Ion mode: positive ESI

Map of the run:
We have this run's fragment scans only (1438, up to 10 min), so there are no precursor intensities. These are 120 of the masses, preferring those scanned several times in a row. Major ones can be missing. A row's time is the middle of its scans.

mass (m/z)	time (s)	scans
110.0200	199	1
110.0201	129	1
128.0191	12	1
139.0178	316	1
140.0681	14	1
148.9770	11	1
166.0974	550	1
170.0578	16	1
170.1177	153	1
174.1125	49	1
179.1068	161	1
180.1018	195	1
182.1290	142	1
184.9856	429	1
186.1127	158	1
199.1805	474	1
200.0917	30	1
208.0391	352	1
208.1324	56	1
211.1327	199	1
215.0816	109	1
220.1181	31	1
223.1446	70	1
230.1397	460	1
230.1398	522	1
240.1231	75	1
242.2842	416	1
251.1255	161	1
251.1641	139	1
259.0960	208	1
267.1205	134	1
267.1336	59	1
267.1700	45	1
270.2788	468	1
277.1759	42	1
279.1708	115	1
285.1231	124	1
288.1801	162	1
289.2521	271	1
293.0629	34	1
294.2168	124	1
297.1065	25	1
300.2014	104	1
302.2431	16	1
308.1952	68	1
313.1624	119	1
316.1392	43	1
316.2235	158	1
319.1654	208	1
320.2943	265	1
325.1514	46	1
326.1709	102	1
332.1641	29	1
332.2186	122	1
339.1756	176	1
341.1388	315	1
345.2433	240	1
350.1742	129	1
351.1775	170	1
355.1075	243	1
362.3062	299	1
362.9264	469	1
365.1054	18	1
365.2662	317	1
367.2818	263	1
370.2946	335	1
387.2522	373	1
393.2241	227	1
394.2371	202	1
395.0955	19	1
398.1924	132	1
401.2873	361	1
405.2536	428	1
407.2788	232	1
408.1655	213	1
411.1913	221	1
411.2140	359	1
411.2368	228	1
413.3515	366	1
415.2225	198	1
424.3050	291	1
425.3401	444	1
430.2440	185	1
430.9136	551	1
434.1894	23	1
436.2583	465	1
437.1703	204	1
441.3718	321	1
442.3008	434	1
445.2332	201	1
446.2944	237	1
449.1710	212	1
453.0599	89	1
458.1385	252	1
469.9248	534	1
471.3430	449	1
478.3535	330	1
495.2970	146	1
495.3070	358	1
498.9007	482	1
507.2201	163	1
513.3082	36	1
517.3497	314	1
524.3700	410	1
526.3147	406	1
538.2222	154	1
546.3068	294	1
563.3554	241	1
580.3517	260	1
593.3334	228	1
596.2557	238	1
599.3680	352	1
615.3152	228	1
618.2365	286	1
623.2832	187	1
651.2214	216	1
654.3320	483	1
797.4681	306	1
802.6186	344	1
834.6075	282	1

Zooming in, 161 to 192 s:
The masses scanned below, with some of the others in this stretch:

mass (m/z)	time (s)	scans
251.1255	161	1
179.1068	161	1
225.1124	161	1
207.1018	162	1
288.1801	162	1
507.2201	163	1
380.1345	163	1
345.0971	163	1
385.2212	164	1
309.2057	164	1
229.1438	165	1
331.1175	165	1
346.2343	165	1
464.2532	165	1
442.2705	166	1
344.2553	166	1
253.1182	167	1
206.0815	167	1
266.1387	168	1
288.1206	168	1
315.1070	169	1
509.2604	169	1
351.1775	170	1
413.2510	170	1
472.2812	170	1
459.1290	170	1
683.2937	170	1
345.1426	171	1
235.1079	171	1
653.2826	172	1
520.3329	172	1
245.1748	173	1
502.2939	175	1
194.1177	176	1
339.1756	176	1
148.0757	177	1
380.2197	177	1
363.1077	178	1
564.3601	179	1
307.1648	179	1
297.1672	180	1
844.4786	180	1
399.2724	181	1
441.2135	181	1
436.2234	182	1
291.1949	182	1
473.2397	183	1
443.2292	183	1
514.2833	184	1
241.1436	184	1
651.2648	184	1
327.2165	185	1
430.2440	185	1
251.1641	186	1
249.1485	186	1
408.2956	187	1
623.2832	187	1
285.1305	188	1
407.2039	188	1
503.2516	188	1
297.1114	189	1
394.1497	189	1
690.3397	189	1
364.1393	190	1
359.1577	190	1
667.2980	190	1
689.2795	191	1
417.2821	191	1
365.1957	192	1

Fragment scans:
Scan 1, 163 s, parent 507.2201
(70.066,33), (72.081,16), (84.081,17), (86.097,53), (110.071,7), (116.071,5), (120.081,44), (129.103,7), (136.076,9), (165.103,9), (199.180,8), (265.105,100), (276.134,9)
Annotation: Fragments with one fitting formula: 165.103 C9H13N2O+, 136.076 C8H10NO+, 129.103 C6H13N2O+, 120.081 C8H10N+, 110.071 C5H8N3+, 86.097 C5H12N+, 84.081 C5H10N+, 72.081 C4H10N+, 70.066 C4H8N+. Often a marker: 120.081 (phenylalanine immonium), 86.097 (leucine or isoleucine immonium), 84.081 (lysine or pipecolate immonium); isomers are possible. Formula: undetermined. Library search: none.

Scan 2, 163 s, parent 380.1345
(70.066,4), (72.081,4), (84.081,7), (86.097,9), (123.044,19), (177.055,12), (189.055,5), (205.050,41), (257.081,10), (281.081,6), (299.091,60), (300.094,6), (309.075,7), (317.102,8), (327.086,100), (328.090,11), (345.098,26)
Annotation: C18H22NO8+; most likely C18H18O8 as [M+NH4]+. No structure assigned.
Peaks: 123.044: C7H7O2+; 177.055: C10H9O3+; 189.055: C11H9O3+ (loss of C7H13NO5); 205.050: C11H9O4+ (loss of C7H13NO4); 257.081: C15H13O4+ (loss of C3H9NO4); 281.081: C17H13O4+; 299.091: C17H15O5+; 309.075: C18H13O5+; 317.102: C17H17O6+ (loss of CH5NO2); 327.086: C18H15O6+ (loss of 2 H2O + NH3); 345.098: C18H17O7+ (loss of H2O + NH3)
Chance of each structure for C18H18O8 [M+NH4]+: 2,3-bis[(3,4-dihydroxyphenyl)methyl]butanedioic acid, O=C(O)C(Cc1ccc(O)c(O)c1)C(Cc1ccc(O)c(O)c1)C(=O)O: 24%; 2,2-bis[(3,4-dihydroxyphenyl)methyl]butanedioic acid, O=C(O)CC(Cc1ccc(O)c(O)c1)(Cc1ccc(O)c(O)c1)C(=O)O: 4%; not listed: 72%

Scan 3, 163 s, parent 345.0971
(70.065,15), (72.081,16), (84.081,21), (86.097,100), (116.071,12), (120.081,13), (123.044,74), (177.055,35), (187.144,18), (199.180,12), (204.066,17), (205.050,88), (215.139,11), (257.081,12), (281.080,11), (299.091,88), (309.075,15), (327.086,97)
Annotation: Comes out with scan 2, and together they fit one molecule, C18H18O8, as [M+NH4]+ there and [M+H-H2O]+ here. Going by this scan only: Neutral losses: H2O to 327.086, CH2O2 to 299.091, CH2O2 + H2O to 281.080. Fragments with one fitting formula: 123.044 C7H7O2+, 120.081 C8H10N+, 116.071 C5H10NO2+, 86.097 C5H12N+, 84.081 C5H10N+, 72.081 C4H10N+, 70.065 C4H8N+. Often a marker: 86.097 (leucine or isoleucine immonium), 84.081 (lysine or pipecolate immonium), 70.065 (proline immonium); isomers are possible. Formula: undetermined. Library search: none.

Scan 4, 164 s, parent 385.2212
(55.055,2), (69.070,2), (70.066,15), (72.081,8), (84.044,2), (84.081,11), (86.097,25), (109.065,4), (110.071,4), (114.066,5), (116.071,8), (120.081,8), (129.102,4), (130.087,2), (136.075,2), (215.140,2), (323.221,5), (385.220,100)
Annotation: Fragments with one fitting formula: 130.087 C6H12NO2+, 129.102 C6H13N2O+, 120.081 C8H10N+, 116.071 C5H10NO2+, 114.066 C4H8N3O+, 110.071 C5H8N3+, 109.065 C7H9O+, 86.097 C5H12N+, 84.081 C5H10N+, 84.044 C4H6NO+, 72.081 C4H10N+, 70.066 C4H8N+, 69.070 C5H9+, 55.055 C4H7+. Often a marker: 120.081 (phenylalanine immonium), 86.097 (leucine or isoleucine immonium), 84.081 (lysine or pipecolate immonium); isomers are possible. Formula: undetermined. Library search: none.

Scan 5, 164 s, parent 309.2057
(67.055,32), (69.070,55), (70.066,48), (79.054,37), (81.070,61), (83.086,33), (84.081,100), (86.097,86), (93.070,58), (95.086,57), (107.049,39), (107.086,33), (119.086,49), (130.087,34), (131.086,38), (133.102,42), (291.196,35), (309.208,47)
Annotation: Neutral losses: H2O to 291.196. Fragments with one fitting formula: 133.102 C10H13+, 131.086 C10H11+, 130.087 C6H12NO2+, 119.086 C9H11+, 107.086 C8H11+, 107.049 C7H7O+, 95.086 C7H11+, 93.070 C7H9+, 86.097 C5H12N+, 84.081 C5H10N+, 83.086 C6H11+, 81.070 C6H9+, 79.054 C6H7+, 70.066 C4H8N+, 69.070 C5H9+, 67.055 C5H7+. Often a marker: 86.097 (leucine or isoleucine immonium), 84.081 (lysine or pipecolate immonium), 70.066 (proline immonium); isomers are possible. Formula: undetermined. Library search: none.

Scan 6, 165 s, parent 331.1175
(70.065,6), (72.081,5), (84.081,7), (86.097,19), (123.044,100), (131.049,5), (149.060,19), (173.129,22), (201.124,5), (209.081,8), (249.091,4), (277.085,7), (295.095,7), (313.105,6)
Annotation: Fragments with one fitting formula: 173.129 C8H17N2O2+, 123.044 C7H7O2+, 86.097 C5H12N+, 84.081 C5H10N+, 70.065 C4H8N+. Often a marker: 86.097 (leucine or isoleucine immonium); isomers are possible. Formula: undetermined. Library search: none.

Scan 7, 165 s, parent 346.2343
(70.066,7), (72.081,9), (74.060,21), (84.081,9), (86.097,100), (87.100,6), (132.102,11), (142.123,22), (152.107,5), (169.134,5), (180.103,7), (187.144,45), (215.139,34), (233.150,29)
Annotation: C16H32N3O5+; most likely C16H31N3O5 as [M+H]+. No structure assigned. Class: Polypeptides.
Peaks: 70.066: C4H8N+; 72.081: C4H10N+; 74.060: C3H8NO+; 84.081: C5H10N+; 86.097: C5H12N+; 132.102: C6H14NO2+; 142.123: C8H16NO+; 152.107: C9H14NO+ (loss of C7H18N2O4); 169.134: C9H17N2O+ (loss of C7H15NO4); 180.103: C10H14NO2+; 187.144: C9H19N2O2+ (loss of C7H13NO3); 215.139: C10H19N2O3+ (loss of C6H13NO2); 233.150: C10H21N2O4+ (loss of C6H11NO)
Chance of each structure for C16H31N3O5 [M+H]+: Thr-Ile-Ile, CCC(C)C(NC(=O)C(NC(=O)C(N)C(C)O)C(C)CC)C(=O)O: 13%; Thr-Ile-Leu, CCC(C)C(NC(=O)C(N)C(C)O)C(=O)NC(CC(C)C)C(=O)O: 7%; Thr-Leu-Ile, CCC(C)C(NC(=O)C(CC(C)C)NC(=O)C(N)C(C)O)C(=O)O: 5%; not listed: 75%

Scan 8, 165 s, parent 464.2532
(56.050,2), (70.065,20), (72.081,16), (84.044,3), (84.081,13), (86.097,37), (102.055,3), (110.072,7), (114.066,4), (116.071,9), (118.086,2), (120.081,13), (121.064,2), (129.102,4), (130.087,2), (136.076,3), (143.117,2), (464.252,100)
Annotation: C25H35N3NaO4+; most likely C25H35N3O4 as [M+Na]+. No structure assigned. Another ion of the same compound would help confirm this.
Peaks: 56.050: C3H6N+; 70.065: C4H8N+; 72.081: C4H10N+; 84.044: C4H6NO+; 84.081: C5H10N+; 86.097: C5H12N+; 102.055: C4H8NO2+; 110.072: C5H8N3+; 114.066: C4H8N3O+; 116.071: C5H10NO2+; 118.086: C5H12NO2+; 120.081: C8H10N+; 121.064: C8H9O+; 129.102: C6H13N2O+; 130.087: C6H12NO2+; 136.076: C8H10NO+; 143.117: C7H15N2O+; 464.252: C25H35N3NaO4+ (precursor)

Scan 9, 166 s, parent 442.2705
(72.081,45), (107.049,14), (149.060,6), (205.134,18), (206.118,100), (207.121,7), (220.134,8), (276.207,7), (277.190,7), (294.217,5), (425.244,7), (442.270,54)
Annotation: Appears at about the same time as scan 8, and the two masses fit one molecule, C25H35N3O4, as [M+Na]+ there and [M+H]+ here. The ion is then C25H36N3O4+.
Peaks: 72.081: C4H10N+; 107.049: C7H7O+; 149.060: C9H9O2+; 205.134: C12H17N2O+; 206.118: C12H16NO2+; 220.134: C13H18NO2+; 276.207: C16H26N3O+ (loss of C9H10O3); 277.190: C16H25N2O2+ (loss of C9H11NO2); 294.217: C16H28N3O2+ (loss of C9H8O2); 425.244: C25H33N2O4+ (loss of NH3); 442.270: C25H36N3O4+ (precursor)
Chance of each structure for C25H35N3O4 [M+H]+: NCCCCN(CCCNC(=O)CCc1ccc(O)cc1)C(=O)CCc1ccc(O)cc1 (in silico): 17%; O=C(CCc1ccc(O)cc1)NCCCCNCCCNC(=O)CCc1ccc(O)cc1 (in silico): 3%; not listed: 80%

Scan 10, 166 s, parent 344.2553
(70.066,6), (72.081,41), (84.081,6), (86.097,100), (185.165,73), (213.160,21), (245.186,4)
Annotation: C17H34N3O4+; most likely C17H33N3O4 as [M+H]+. No structure assigned. Class: Polypeptides.
Peaks: 70.066: C4H8N+; 72.081: C4H10N+; 84.081: C5H10N+; 86.097: C5H12N+; 185.165: C10H21N2O+ (loss of C7H13NO3); 213.160: C11H21N2O2+ (loss of C6H13NO2); 245.186: C12H25N2O3+ (loss of C5H9NO)
Chance of each structure for C17H33N3O4 [M+H]+: Val-Ile-Ile, CCC(C)C(NC(=O)C(NC(=O)C(N)C(C)C)C(C)CC)C(=O)O: 6%; Val-Ile-Leu, CCC(C)C(NC(=O)C(N)C(C)C)C(=O)NC(CC(C)C)C(=O)O: 4%; Val-Leu-Ile, CCC(C)C(NC(=O)C(CC(C)C)NC(=O)C(N)C(C)C)C(=O)O: 3%; not listed: 87%

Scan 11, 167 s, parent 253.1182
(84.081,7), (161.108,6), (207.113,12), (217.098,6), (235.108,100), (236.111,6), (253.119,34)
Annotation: C12H17N2O4+; most likely C12H16N2O4 as [M+H]+. No structure assigned.
Peaks: 84.081: C5H10N+ (loss of C7H7NO4); 161.108: C10H13N2+ (loss of C2H4O4); 207.113: C11H15N2O2+ (loss of CH2O2); 217.098: C12H13N2O2+ (loss of 2 H2O); 235.108: C12H15N2O3+ (loss of H2O); 253.119: C12H17N2O4+ (precursor)
Chance of each structure for C12H16N2O4 [M+H]+: 3-ethyl-2,5-pyrazinedipropanoic acid, CCc1nc(CCC(=O)O)cnc1CCC(=O)O: 32%; Cc1nc(CCC(=O)O)c(C)nc1CCC(=O)O: 13%; OCC1Cc2nc3c(nc2CO1)C(CO)OCC3: 5%; not listed: 50%

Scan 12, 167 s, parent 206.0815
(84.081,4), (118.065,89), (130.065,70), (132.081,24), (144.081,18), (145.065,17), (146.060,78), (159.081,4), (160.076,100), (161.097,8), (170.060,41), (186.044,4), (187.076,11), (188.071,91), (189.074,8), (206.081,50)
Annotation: Level 2: Indolelactic acid | C11H11NO3 | [M+H]+ | OC(Cc1c[nH]c2ccccc12)C(=O)O. Class: Organoheterocyclic compounds / Indoles and derivatives.
Peaks: 118.065: C8H8N+ from *c1c[nH]c2ccccc12; 130.065: C9H8N+ indolylmethyl (quinolinium); 132.081: C9H10N+ from *Cc1c[nH]c2ccccc12; 144.081: C10H10N+ (loss of CH2O3); 146.060: C9H8NO+ (loss of C2H4O2); 160.076: C10H10NO+ (loss of CH2O2); 170.060: C11H8NO+ (loss of 2 H2O); 188.071: C11H10NO2+ (loss of H2O); 206.081: C11H12NO3+ (precursor)

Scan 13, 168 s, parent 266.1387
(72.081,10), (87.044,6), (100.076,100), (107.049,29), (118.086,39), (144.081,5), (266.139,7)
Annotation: Composition C14H20NO4+; not identified further.
Peaks: 72.081: C4H10N+ (loss of C10H10O4); 87.044: C4H7O2+ (loss of C10H13NO2); 100.076: C5H10NO+ (loss of C9H10O3); 107.049: C7H7O+ (loss of C7H13NO3); 118.086: C5H12NO2+ (loss of C9H8O2); 144.081: C10H10N+ (loss of C4H10O4); 266.139: C14H20NO4+ (precursor)

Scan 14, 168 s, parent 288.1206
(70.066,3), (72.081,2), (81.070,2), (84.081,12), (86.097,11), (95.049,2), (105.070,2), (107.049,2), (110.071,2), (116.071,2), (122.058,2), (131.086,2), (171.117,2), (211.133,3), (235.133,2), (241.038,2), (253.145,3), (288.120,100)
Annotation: Ion formula probably C14H19NNaO4+.
Peaks: 70.066: C4H8N+; 72.081: C4H10N+; 81.070: C6H9+; 84.081: C5H10N+; 86.097: C5H12N+; 95.049: C6H7O+ (loss of C8H12NNaO3); 105.070: C8H9+ (loss of C6H10NNaO4); 107.049: C7H7O+ (loss of C7H12NNaO3); 116.071: C5H10NO2+ (loss of C9H9NaO2); 122.058: C5H9NNaO+ (loss of C9H10O3); 131.086: C10H11+ (loss of C4H8NNaO4); 171.117: C13H15+ (loss of CH4NNaO4); 211.133: C12H19O3+ (loss of C2NNaO); 235.133: C14H19O3+ (loss of NNaO); 288.120: C14H19NNaO4+ (precursor)

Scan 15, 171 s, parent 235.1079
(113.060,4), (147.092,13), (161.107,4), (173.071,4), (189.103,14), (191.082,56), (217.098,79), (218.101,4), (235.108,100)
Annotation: Appears at about the same time as scan 11, and the two masses fit one molecule, C12H16N2O4, as [M+H]+ there and [M+H-H2O]+ here. The ion is then C12H15N2O3+.
Peaks: 113.060: C6H9O2+ (loss of C6H6N2O); 147.092: C9H11N2+ (loss of C3H4O3); 161.107: C10H13N2+ (loss of C2H2O3); 173.071: C10H9N2O+ (loss of C2H6O2); 189.103: C11H13N2O+ (loss of CH2O2); 191.082: C10H11N2O2+ (loss of C2H4O); 217.098: C12H13N2O2+ (loss of H2O); 235.108: C12H15N2O3+ (precursor)

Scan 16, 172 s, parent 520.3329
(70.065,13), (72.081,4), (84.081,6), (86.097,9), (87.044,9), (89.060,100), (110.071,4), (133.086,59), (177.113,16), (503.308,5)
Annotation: Composition C22H50NO12+; not identified further. Class: Organooxygen compounds.
Peaks: 87.044: C4H7O2+; 89.060: C4H9O2+; 133.086: C6H13O3+; 177.113: C8H17O4+; 503.308: C22H47O12+ (loss of NH3)

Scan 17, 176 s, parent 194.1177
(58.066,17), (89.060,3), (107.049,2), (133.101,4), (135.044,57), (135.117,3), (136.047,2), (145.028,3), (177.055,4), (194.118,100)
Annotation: Composition C11H16NO2+; not identified further.
Peaks: 58.066: C3H8N+ (loss of C8H8O2); 107.049: C7H7O+ (loss of C4H9NO); 133.101: C10H13+ (loss of CH3NO2); 135.044: C8H7O2+ (loss of C3H9N); 135.117: C10H15+ (loss of CHNO2); 194.118: C11H16NO2+ (precursor)
Chance of each structure for C11H16NO2 [M]+: (4-carboxyphenyl)methyl-trimethylazanium, C[N+](C)(C)Cc1ccc(C(=O)O)cc1: 15%; not listed: 85%

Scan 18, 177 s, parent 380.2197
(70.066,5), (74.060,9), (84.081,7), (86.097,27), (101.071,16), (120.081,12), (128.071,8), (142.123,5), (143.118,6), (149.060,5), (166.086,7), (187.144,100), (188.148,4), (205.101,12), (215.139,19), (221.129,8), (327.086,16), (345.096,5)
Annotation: C19H30N3O5+; most likely C19H29N3O5 as [M+H]+. No structure assigned. Class: Polypeptides.
Peaks: 70.066: C4H8N+; 74.060: C3H8NO+; 84.081: C5H10N+; 86.097: C5H12N+; 101.071: C4H9N2O+; 120.081: C8H10N+; 128.071: C6H10NO2+; 142.123: C8H16NO+; 143.118: C7H15N2O+; 149.060: C9H9O2+; 166.086: C9H12NO2+; 187.144: C9H19N2O2+ (loss of C10H11NO3); 205.101: C16H13+; 215.139: C10H19N2O3+ (loss of C9H11NO2); 221.129: C12H17N2O2+ (loss of C7H13NO3)
Chance of each structure for C19H29N3O5 [M+H]+: Thr-Ile-Phe, CCC(C)C(NC(=O)C(N)C(C)O)C(=O)NC(Cc1ccccc1)C(=O)O: 44%; Thr-Leu-Phe, CC(C)CC(NC(=O)C(N)C(C)O)C(=O)NC(Cc1ccccc1)C(=O)O: 7%; not listed: 49%

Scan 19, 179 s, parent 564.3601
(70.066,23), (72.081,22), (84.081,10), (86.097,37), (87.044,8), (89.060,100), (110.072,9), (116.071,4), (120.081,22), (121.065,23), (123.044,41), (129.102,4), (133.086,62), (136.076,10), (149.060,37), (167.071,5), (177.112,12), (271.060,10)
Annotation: Composition C24H54NO13+; not identified further.
Peaks: 87.044: C4H7O2+; 89.060: C4H9O2+; 121.065: C8H9O+; 123.044: C7H7O2+; 133.086: C6H13O3+; 149.060: C9H9O2+; 167.071: C9H11O3+; 177.112: C8H17O4+

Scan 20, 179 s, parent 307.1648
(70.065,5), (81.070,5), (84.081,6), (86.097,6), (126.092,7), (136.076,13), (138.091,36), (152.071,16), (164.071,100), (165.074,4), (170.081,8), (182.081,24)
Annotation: Composition C16H23N2O4+; not identified further.
Peaks: 70.065: C4H8N+; 81.070: C6H9+; 84.081: C5H10N+; 86.097: C5H12N+; 126.092: C7H12NO+ (loss of C9H11NO3); 136.076: C8H10NO+ (loss of C8H13NO3); 138.091: C8H12NO+ (loss of C8H11NO3); 152.071: C8H10NO2+ (loss of C8H13NO2); 164.071: C9H10NO2+ (loss of C7H13NO2); 170.081: C8H12NO3+ (loss of C8H11NO); 182.081: C9H12NO3+ (loss of C7H11NO)

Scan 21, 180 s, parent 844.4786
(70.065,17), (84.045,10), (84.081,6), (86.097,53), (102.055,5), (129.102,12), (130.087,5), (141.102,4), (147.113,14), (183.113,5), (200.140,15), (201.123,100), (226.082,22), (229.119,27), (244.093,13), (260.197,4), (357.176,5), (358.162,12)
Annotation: C37H66N9O13+; most likely C37H65N9O13 as [M+H]+. No structure assigned.
Peaks: 70.065: C4H8N+; 84.045: C4H6NO+; 84.081: C5H10N+; 86.097: C5H12N+; 102.055: C4H8NO2+; 129.102: C6H13N2O+; 130.087: C6H12NO2+; 141.102: C7H13N2O+; 147.113: C6H15N2O2+; 183.113: C9H15N2O2+; 200.140: C9H18N3O2+; 201.123: C9H17N2O3+; 226.082: C9H12N3O4+; 244.093: C9H14N3O5+; 260.197: C12H26N3O3+

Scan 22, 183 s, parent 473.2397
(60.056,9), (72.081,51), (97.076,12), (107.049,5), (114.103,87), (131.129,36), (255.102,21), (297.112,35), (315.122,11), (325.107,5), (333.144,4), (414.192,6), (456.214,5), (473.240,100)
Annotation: C24H33N4O6+; most likely C24H32N4O6 as [M+H]+. No structure assigned.
Peaks: 72.081: C4H10N+; 97.076: C5H9N2+; 107.049: C7H7O+; 114.103: C5H12N3+; 131.129: C5H15N4+; 255.102: C16H15O3+; 297.112: C18H17O4+ (loss of C6H16N4O2); 315.122: C18H19O5+ (loss of C6H14N4O); 325.107: C19H17O5+ (loss of C5H16N4O); 333.144: C17H21N2O5+ (loss of C7H12N2O); 414.192: C23H28NO6+ (loss of CH5N3); 456.214: C24H30N3O6+ (loss of NH3); 473.240: C24H33N4O6+ (precursor)

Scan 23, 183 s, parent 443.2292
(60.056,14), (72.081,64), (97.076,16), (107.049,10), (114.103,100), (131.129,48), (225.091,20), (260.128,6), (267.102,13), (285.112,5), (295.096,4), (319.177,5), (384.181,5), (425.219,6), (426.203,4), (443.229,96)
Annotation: C23H31N4O5+; most likely C23H30N4O5 as [M+H]+. No structure assigned.
Peaks: 72.081: C4H10N+; 97.076: C5H9N2+; 107.049: C7H7O+; 114.103: C5H12N3+; 131.129: C5H15N4+; 225.091: C15H13O2+; 260.128: C15H18NO3+ (loss of C8H13N3O2); 267.102: C17H15O3+ (loss of C6H16N4O2); 285.112: C17H17O4+ (loss of C6H14N4O); 295.096: C18H15O4+ (loss of C5H16N4O); 319.177: C16H23N4O3+ (loss of C7H8O2); 384.181: C22H26NO5+ (loss of CH5N3); 425.219: C23H29N4O4+ (loss of H2O); 426.203: C23H28N3O5+ (loss of NH3); 443.229: C23H31N4O5+ (precursor)

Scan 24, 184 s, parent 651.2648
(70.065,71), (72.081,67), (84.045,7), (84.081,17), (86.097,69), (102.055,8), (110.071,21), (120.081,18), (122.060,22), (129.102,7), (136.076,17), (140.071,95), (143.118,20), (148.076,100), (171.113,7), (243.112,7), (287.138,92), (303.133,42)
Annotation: Ion formula probably C33H39N4O10+.
Peaks: 70.065: C4H8N+; 72.081: C4H10N+; 84.045: C4H6NO+; 84.081: C5H10N+; 86.097: C5H12N+; 102.055: C4H8NO2+; 110.071: C5H8N3+; 120.081: C8H10N+; 122.060: C7H8NO+; 129.102: C6H13N2O+; 136.076: C8H10NO+; 140.071: C7H10NO2+; 143.118: C7H15N2O+; 148.076: C9H10NO+; 171.113: C8H15N2O2+; 243.112: C14H15N2O2+; 287.138: C16H19N2O3+; 303.133: C16H19N2O4+

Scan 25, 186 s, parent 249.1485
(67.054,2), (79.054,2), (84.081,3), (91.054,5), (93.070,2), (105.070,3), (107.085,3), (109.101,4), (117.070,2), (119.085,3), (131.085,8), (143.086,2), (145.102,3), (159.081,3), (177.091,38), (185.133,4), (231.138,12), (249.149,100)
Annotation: C15H21O3+; most likely C15H20O3 as [M+H]+. No structure assigned.
Peaks: 67.054: C5H7+ (loss of C10H14O3); 79.054: C6H7+ (loss of C9H14O3); 91.054: C7H7+ (loss of C8H14O3); 93.070: C7H9+ (loss of C8H12O3); 105.070: C8H9+ (loss of C7H12O3); 107.085: C8H11+ (loss of C7H10O3); 109.101: C8H13+ (loss of C7H8O3); 117.070: C9H9+ (loss of C6H12O3); 119.085: C9H11+ (loss of C6H10O3); 131.085: C10H11+ (loss of C5H10O3); 143.086: C11H11+ (loss of C4H10O3); 145.102: C11H13+ (loss of C4H8O3); 159.081: C11H11O+ (loss of C4H10O2); 177.091: C11H13O2+ (loss of C4H8O); 185.133: C14H17+ (loss of CH2O2 + H2O); 231.138: C15H19O2+ (loss of H2O); 249.149: C15H21O3+ (precursor)

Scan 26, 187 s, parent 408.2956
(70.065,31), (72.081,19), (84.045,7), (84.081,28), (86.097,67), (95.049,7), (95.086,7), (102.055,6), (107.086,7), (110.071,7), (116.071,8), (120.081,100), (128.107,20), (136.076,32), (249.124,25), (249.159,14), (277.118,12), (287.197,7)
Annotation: Fragments with one fitting formula: 136.076 C8H10NO+, 128.107 C7H14NO+, 120.081 C8H10N+, 116.071 C5H10NO2+, 110.071 C5H8N3+, 107.086 C8H11+, 102.055 C4H8NO2+, 95.086 C7H11+, 95.049 C6H7O+, 86.097 C5H12N+, 84.081 C5H10N+, 84.045 C4H6NO+, 72.081 C4H10N+, 70.065 C4H8N+. Often a marker: 136.076 (tyrosine immonium), 120.081 (phenylalanine immonium), 86.097 (leucine or isoleucine immonium); isomers are possible. Tentative formulas, best first: C20H42NO7+ 0.33. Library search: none.

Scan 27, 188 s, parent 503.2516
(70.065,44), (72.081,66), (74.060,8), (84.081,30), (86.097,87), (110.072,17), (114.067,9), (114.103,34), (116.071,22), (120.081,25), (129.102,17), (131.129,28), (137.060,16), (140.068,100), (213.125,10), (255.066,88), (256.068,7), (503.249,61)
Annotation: C25H35N4O7+; most likely C25H34N4O7 as [M+H]+. No structure assigned. A better scan would help confirm this.
Peaks: 70.065: C4H8N+; 72.081: C4H10N+; 74.060: C3H8NO+; 84.081: C5H10N+; 86.097: C5H12N+; 110.072: C5H8N3+; 114.067: C4H8N3O+; 114.103: C5H12N3+; 116.071: C5H10NO2+; 120.081: C8H10N+; 129.102: C6H13N2O+; 131.129: C5H15N4+; 137.060: C8H9O2+; 503.249: C25H35N4O7+ (precursor)

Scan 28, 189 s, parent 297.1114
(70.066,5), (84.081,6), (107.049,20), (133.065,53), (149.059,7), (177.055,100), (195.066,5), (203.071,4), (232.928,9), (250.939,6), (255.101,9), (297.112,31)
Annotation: Fragments with one fitting formula: 107.049 C7H7O+, 84.081 C5H10N+. Tentative formulas, best first: C13H18ClN4O2+ 0.23. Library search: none.

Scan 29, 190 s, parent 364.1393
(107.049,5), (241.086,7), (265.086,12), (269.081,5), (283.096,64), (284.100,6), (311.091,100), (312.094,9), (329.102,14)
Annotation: C18H22NO7+; most likely C18H18O7 as [M+NH4]+. No structure assigned.
Peaks: 107.049: C7H7O+; 241.086: C15H13O3+ (loss of C3H9NO4); 265.086: C17H13O3+; 269.081: C16H13O4+; 283.096: C17H15O4+; 311.091: C18H15O5+ (loss of 2 H2O + NH3); 329.102: C18H17O6+ (loss of H2O + NH3)

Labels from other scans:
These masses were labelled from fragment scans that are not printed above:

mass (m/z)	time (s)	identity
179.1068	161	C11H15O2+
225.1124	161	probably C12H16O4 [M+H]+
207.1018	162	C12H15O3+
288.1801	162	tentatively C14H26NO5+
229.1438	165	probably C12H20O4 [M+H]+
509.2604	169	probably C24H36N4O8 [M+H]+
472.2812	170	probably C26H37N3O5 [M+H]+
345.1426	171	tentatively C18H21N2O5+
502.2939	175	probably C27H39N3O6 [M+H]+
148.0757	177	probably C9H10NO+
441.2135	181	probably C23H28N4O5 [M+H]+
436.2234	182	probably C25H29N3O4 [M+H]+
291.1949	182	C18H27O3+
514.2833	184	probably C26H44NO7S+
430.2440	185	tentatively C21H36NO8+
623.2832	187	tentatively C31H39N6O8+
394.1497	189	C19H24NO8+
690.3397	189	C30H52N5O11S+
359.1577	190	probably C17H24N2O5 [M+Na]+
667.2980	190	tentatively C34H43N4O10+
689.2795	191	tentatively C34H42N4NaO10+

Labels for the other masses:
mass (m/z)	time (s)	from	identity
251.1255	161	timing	probably [M+Na]+ of the molecule that gives 229.1438 (C12H20O4)
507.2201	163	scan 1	not assigned
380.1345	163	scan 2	probably C18H18O8 [M+NH4]+
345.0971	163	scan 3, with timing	probably [M+H-H2O]+ of the molecule that gives 380.1345 (C18H18O8)
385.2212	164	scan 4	not assigned
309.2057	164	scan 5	not assigned
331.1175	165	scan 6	not assigned
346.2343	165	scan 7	probably C16H31N3O5 [M+H]+
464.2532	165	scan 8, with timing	probably [M+Na]+ of the molecule that gives 442.2705 (C25H35N3O4)
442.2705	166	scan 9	probably C25H35N3O4 [M+H]+
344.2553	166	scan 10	probably C17H33N3O4 [M+H]+
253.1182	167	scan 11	probably C12H16N2O4 [M+H]+
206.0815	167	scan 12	putatively Indolelactic acid, C11H11NO3 [M+H]+
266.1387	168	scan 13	C14H20NO4+
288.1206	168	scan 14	tentatively C14H19NNaO4+
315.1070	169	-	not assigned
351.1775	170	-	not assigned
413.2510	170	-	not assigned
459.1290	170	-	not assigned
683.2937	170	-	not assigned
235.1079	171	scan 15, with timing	probably [M+H-H2O]+ of the molecule that gives 253.1182 (C12H16N2O4)
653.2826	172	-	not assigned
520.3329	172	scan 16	C22H50NO12+
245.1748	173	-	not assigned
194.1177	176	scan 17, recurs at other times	C11H16NO2+ (perhaps background, or a peak's tail)
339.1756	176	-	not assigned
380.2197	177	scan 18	probably C19H29N3O5 [M+H]+
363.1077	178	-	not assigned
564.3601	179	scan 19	C24H54NO13+
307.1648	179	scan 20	C16H23N2O4+
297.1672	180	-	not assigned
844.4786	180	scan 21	probably C37H65N9O13 [M+H]+
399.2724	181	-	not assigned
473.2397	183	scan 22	probably C24H32N4O6 [M+H]+
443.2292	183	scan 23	probably C23H30N4O5 [M+H]+
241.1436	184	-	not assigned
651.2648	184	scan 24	tentatively C33H39N4O10+
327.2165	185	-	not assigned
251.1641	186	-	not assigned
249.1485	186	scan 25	probably C15H20O3 [M+H]+
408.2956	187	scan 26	not assigned
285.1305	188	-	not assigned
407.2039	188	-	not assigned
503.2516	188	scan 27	probably C25H34N4O7 [M+H]+
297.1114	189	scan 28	not assigned
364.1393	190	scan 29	probably C18H18O7 [M+NH4]+
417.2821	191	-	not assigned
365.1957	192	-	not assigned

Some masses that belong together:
- At 163 s, 2 masses probably come from one molecule, C18H18O8: 380.1345 [M+NH4]+ and 345.0971 [M+H-H2O]+.
- At 165 s, 2 masses probably come from one molecule, C12H20O4: 229.1438 [M+H]+ and 251.1255 [M+Na]+.
- At 166 s, 2 masses probably come from one molecule, C25H35N3O4: 442.2705 [M+H]+ and 464.2532 [M+Na]+.
- At 167 s, 2 masses probably come from one molecule, C12H16N2O4: 253.1182 [M+H]+ and 235.1079 [M+H-H2O]+.